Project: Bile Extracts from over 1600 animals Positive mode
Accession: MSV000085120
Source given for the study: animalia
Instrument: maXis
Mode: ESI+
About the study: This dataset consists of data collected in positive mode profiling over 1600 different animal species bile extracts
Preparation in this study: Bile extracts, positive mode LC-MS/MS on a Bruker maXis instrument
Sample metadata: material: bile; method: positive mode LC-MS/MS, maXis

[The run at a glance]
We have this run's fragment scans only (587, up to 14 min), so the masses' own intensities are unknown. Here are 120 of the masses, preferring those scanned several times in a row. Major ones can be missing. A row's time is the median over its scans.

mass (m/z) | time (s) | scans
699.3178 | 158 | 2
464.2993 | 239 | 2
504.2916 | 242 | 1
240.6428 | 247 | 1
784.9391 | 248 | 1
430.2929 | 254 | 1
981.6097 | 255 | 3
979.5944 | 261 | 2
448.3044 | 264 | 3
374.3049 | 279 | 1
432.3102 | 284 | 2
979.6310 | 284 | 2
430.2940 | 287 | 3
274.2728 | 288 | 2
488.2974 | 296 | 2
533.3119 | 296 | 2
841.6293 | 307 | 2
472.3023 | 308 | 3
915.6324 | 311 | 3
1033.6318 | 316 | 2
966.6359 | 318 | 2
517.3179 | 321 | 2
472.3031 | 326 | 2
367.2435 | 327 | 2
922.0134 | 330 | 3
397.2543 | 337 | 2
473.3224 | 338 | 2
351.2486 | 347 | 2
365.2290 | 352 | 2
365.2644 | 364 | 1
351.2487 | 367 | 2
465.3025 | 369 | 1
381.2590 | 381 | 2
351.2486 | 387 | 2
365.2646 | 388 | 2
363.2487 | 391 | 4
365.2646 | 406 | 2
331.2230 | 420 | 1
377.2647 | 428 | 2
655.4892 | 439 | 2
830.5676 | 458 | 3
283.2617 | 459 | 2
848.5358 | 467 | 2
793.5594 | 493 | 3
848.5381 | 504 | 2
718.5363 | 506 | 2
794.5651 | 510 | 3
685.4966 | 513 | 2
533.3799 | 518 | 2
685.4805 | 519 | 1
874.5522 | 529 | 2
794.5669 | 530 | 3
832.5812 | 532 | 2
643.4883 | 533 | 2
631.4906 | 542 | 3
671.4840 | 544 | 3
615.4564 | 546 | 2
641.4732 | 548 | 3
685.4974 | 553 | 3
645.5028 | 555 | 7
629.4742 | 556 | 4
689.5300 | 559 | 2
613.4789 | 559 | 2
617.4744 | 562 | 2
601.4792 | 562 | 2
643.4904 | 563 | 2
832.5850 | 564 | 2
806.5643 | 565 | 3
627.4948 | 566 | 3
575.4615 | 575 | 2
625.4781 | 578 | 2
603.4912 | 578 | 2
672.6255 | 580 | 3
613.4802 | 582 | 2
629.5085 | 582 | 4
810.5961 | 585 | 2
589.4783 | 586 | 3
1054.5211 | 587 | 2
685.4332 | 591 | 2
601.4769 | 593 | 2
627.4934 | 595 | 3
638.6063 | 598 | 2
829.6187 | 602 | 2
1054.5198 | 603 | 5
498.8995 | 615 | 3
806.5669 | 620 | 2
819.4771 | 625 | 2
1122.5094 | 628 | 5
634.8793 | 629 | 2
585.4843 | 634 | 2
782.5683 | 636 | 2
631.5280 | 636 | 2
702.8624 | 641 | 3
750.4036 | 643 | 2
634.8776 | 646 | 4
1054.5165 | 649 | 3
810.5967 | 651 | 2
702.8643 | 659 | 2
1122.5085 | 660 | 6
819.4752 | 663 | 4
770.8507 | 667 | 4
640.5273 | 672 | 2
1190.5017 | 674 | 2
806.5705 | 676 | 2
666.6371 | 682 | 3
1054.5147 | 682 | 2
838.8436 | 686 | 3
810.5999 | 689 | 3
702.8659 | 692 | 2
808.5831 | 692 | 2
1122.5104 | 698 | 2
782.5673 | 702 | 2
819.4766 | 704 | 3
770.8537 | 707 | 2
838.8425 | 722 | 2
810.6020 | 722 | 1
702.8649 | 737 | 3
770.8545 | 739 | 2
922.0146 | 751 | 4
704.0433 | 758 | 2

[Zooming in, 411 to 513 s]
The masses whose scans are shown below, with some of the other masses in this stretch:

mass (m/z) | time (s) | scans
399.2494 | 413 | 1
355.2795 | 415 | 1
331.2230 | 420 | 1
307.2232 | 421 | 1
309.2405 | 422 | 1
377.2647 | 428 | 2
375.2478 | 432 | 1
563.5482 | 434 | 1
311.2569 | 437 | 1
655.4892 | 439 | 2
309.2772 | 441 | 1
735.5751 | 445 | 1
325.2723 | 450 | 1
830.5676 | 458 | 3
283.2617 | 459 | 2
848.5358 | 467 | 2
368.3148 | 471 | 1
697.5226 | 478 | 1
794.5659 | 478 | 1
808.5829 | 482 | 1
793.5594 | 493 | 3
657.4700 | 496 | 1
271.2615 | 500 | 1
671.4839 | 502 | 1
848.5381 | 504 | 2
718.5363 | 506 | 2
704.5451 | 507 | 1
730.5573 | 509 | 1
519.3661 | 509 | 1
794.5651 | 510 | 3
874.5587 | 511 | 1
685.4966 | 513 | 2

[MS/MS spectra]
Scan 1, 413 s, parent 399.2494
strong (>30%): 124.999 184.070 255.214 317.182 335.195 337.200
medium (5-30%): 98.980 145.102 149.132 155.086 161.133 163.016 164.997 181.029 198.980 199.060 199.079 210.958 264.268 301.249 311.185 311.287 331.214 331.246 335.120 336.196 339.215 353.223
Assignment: Fragments with one fitting formula: 161.133 C12H17+, 155.086 C12H11+, 149.132 C11H17+, 145.102 C11H13+. No formula scored well. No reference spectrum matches.

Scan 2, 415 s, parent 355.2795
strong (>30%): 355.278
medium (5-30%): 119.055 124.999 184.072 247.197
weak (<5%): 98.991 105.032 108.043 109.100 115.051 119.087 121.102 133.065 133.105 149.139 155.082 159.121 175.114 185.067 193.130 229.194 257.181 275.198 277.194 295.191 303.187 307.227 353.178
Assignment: Fragments with one fitting formula: 149.139 C5H17N4O+, 121.102 C9H13+, 119.087 C9H11+. No formula scored well. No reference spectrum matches.

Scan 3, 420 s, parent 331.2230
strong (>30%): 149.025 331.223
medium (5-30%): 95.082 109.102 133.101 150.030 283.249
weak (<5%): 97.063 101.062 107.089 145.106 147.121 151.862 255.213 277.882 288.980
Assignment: Composition C19H32NaO3+; not identified further. Another ion of the same compound would help confirm this.

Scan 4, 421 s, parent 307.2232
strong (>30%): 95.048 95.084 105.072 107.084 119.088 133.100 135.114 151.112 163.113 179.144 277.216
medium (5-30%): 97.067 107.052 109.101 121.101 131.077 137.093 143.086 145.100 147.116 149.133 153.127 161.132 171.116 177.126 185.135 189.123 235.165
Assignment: Fragments with one fitting formula: 109.101 C8H13+. Tentative formulas, best first: C19H31O3+ 0.19. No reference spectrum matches.

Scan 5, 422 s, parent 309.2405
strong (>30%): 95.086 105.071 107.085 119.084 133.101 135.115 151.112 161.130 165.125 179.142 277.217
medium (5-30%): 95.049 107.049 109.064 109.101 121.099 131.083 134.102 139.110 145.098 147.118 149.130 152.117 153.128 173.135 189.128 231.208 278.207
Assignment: Composition C19H33O3+; not identified further. Likely class: Fatty Acyls.
Assigned peaks: 95.049 = C6H7O+; 95.086 = C7H11+; 105.071 = C8H9+; 107.049 = C7H7O+; 107.085 = C8H11+; 109.064 = C7H9O+; 109.101 = C8H13+; 119.084 = C9H11+; 133.101 = C10H13+; 151.112 = C10H15O+; 153.128 = C10H17O+; 179.142 = C12H19O+; 277.217 = C18H29O2+ loss of CH4O

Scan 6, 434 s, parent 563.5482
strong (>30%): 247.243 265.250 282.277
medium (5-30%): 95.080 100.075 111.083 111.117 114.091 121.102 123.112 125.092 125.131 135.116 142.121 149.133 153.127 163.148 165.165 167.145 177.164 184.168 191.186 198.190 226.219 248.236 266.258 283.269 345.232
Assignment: Composition C36H71N2O2+; not identified further. Likely class: Fatty Acyls.
Assigned peaks: 100.075 = C5H10NO+; 111.117 = C8H15+; 114.091 = C6H12NO+; 121.102 = C9H13+; 125.131 = C9H17+; 135.116 = C10H15+; 149.133 = C11H17+; 153.127 = C10H17O+; 163.148 = C12H19+; 165.165 = C12H21+; 177.164 = C13H21+; 184.168 = C11H22NO+; 247.243 = C18H31+; 248.236 = C17H30N+; 282.277 = C18H36NO+

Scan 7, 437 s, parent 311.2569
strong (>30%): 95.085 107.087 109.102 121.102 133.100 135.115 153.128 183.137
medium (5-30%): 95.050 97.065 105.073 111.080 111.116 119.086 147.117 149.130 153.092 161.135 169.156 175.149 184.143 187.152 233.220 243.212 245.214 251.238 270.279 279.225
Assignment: A weak lead: FA 18:2;O methyl ester, C19H34O3, [M+H]+.
Assigned peaks: 95.085 = C7H11+; 97.065 = C6H9O+; 107.087 = C8H11+; 109.102 = C8H13+; 111.080 = C7H11O+; 111.116 = C8H15+; 119.086 = C9H11+; 121.102 = C9H13+; 133.100 = C10H13+; 147.117 = C11H15+; 153.092 = C9H13O2+; 153.128 = C10H17O+; 183.137 = C11H19O2+; 243.212 = C18H27+; 251.238 = C17H31O+ loss of C2H4O2

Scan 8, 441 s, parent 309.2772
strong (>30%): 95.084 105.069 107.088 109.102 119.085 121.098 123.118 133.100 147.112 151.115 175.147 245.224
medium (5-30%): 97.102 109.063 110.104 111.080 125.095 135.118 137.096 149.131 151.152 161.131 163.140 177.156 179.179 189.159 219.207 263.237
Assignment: Composition C20H37O2+; not identified further.
Assigned peaks: 95.084 = C7H11+; 97.102 = C7H13+; 105.069 = C8H9+; 109.102 = C8H13+; 111.080 = C7H11O+; 119.085 = C9H11+; 123.118 = C9H15+; 125.095 = C8H13O+; 133.100 = C10H13+; 137.096 = C9H13O+; 179.179 = C13H23+; 245.224 = C18H29+; 263.237 = C18H31O+ loss of C2H6O

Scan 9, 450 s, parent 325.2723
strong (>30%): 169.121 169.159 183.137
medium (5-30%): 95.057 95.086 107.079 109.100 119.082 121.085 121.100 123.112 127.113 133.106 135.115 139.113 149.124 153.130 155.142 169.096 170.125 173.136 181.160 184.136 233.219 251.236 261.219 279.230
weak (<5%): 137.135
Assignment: Best ion formula, uncertain: C20H37O3+.
Assigned peaks: 95.086 = C7H11+; 109.100 = C8H13+; 121.085 = C5H13O3+; 121.100 = C9H13+; 155.142 = C10H19O+; 169.121 = C10H17O2+; 169.159 = C11H21O+; 181.160 = C12H21O+; 183.137 = C11H19O2+; 251.236 = C17H31O+ loss of C3H6O2; 261.219 = C18H29O+; 279.230 = C18H31O2+ loss of C2H6O

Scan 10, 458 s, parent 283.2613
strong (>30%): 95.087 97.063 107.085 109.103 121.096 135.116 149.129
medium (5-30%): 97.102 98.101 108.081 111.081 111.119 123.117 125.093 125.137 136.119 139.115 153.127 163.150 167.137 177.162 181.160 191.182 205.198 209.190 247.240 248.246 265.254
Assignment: Composition C18H35O2+; not identified further. This scan alone may not settle the call. Much of the strong signal is not assigned to this ion.

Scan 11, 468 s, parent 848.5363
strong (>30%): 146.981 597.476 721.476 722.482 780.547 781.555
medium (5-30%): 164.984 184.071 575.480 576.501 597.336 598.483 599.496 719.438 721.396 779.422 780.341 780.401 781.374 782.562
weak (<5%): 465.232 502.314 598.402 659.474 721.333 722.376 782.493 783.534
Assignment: Best ion formula, uncertain: C45H80NNaO10P+. Another ion of the same compound would help confirm this.
Assigned peaks: 146.981 = C2H5NaO4P+; 576.501 = C36H66NO4+; 598.402 = C34H58NNaO4P+

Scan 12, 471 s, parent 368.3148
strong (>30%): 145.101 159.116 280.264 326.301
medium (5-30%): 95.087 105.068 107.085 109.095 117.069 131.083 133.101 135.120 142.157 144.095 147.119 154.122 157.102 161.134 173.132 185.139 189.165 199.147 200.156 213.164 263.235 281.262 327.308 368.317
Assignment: Fragments with one fitting formula: 157.102 C12H13+, 133.101 C10H13+. No formula scored well. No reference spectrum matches.

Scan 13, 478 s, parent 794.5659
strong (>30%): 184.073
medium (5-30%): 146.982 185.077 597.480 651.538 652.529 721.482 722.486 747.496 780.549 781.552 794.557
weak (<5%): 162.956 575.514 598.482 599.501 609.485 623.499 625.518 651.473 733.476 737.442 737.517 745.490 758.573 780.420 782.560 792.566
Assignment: C45H81NO8P+; most likely C45H80NO8P as [M+H]+. No structure assigned. Likely class: Glycerophospholipids. This scan alone may not settle the call.
Assigned peaks: 184.073 = C5H15NO4P+; 651.538 = C43H71O4+; 721.482 = C41H70O8P+ loss of C4H11N; 780.549 = C44H79NO8P+ loss of CH2

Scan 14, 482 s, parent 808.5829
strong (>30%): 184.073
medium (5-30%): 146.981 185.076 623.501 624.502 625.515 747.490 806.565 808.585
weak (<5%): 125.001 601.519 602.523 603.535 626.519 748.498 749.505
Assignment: A weak lead: PC 38:5, C46H82NO8P, [M+H]+.
Assigned peaks: 184.073 = C5H15NO4P+; 601.519 = C39H69O4+; 749.505 = C43H74O8P+ loss of C3H9N; 808.585 = precursor

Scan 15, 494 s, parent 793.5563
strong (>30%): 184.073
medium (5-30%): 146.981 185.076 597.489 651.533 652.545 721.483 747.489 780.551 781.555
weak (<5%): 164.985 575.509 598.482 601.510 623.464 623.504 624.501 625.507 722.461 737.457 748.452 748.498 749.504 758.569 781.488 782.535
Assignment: Best ion formula, uncertain: C45H79NO8P+. The selected precursor is its M+1 isotope peak.

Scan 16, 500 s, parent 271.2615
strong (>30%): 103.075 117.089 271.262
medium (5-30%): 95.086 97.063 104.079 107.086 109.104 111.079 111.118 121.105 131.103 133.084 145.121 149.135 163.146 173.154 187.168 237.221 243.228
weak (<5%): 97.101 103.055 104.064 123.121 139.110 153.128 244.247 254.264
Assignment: Composition C17H35O2+; not identified further. This scan alone may not settle the call.

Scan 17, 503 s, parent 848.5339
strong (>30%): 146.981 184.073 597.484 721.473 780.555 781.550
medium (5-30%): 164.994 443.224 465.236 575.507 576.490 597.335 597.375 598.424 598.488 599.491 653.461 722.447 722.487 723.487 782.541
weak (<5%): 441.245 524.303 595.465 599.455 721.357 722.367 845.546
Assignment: Best ion formula, uncertain: C45H80NNaO10P+. Another ion of the same compound would help confirm this.
Assigned peaks: 146.981 = C2H5NaO4P+

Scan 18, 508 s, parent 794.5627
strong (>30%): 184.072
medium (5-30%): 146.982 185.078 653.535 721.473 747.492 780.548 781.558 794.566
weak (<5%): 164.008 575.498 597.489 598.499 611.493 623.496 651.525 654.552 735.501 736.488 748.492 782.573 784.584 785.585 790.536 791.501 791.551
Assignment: C45H81NO8P+; most likely C45H80NO8P as [M+H]+. No structure assigned. Likely class: Glycerophospholipids.
Assigned peaks: 184.072 = C5H15NO4P+; 623.496 = C34H72O7P+; 654.552 = C39H77NO4P+; 735.501 = C42H72O8P+ loss of C3H9N; 780.548 = C44H79NO8P+ loss of CH2; 794.566 = precursor

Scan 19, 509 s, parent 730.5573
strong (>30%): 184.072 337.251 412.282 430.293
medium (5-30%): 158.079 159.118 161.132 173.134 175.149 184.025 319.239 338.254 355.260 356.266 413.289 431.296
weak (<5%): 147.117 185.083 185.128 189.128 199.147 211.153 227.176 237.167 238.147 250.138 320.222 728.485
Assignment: Fragments with one fitting formula: 159.118 C12H15+. Tentative formulas, best first: C42H77NNaO7+ 0.10. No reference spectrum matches.

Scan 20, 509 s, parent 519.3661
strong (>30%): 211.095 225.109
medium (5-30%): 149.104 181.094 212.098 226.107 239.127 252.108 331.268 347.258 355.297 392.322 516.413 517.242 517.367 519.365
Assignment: Best ion formula, uncertain: C29H52NaO6+. This scan alone may not settle the call.
Assigned peaks: 225.109 = C10H18NaO4+; 239.127 = C13H19O4+; 355.297 = C23H40NaO+; 519.365 = precursor

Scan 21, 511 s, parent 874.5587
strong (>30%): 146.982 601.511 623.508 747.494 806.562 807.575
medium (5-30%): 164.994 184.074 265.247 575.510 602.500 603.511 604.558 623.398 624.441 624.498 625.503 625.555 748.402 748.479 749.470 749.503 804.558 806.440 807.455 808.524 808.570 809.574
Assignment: Best ion formula, uncertain: C47H82NNaO10P+. Another ion of the same compound would help confirm this.
Assigned peaks: 146.982 = C2H5NaO4P+

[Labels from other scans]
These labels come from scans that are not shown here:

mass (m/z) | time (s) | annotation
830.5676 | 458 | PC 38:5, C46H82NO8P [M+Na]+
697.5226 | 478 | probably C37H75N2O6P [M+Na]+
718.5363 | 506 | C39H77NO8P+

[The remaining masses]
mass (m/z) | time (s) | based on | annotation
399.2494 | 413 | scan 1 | not assigned
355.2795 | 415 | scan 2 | not assigned
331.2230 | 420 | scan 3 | probably C19H32NaO3+
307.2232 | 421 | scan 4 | not assigned
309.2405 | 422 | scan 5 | C19H33O3+
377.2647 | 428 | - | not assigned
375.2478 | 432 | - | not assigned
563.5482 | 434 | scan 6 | C36H71N2O2+
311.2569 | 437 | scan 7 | tentatively FA 18:2;O methyl ester, C19H34O3 [M+H]+
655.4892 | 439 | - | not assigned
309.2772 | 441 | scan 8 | C20H37O2+
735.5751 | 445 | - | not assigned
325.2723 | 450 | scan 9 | tentatively C20H37O3+
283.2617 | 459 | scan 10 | probably C18H35O2+ (the spectrum may be mixed)
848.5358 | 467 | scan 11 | tentatively C45H80NNaO10P+
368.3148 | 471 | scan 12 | not assigned
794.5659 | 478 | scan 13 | probably C45H80NO8P [M+H]+
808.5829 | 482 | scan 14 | tentatively PC 38:5, C46H82NO8P [M+H]+
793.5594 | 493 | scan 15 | perhaps an isotope peak of C45H79NO8P+
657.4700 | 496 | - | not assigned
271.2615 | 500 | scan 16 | probably C17H35O2+
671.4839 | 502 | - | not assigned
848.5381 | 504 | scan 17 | tentatively C45H80NNaO10P+
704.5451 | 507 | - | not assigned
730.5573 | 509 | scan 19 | not assigned
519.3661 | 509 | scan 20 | tentatively C29H52NaO6+
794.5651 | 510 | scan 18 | probably C45H80NO8P [M+H]+
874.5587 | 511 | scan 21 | tentatively C47H82NNaO10P+
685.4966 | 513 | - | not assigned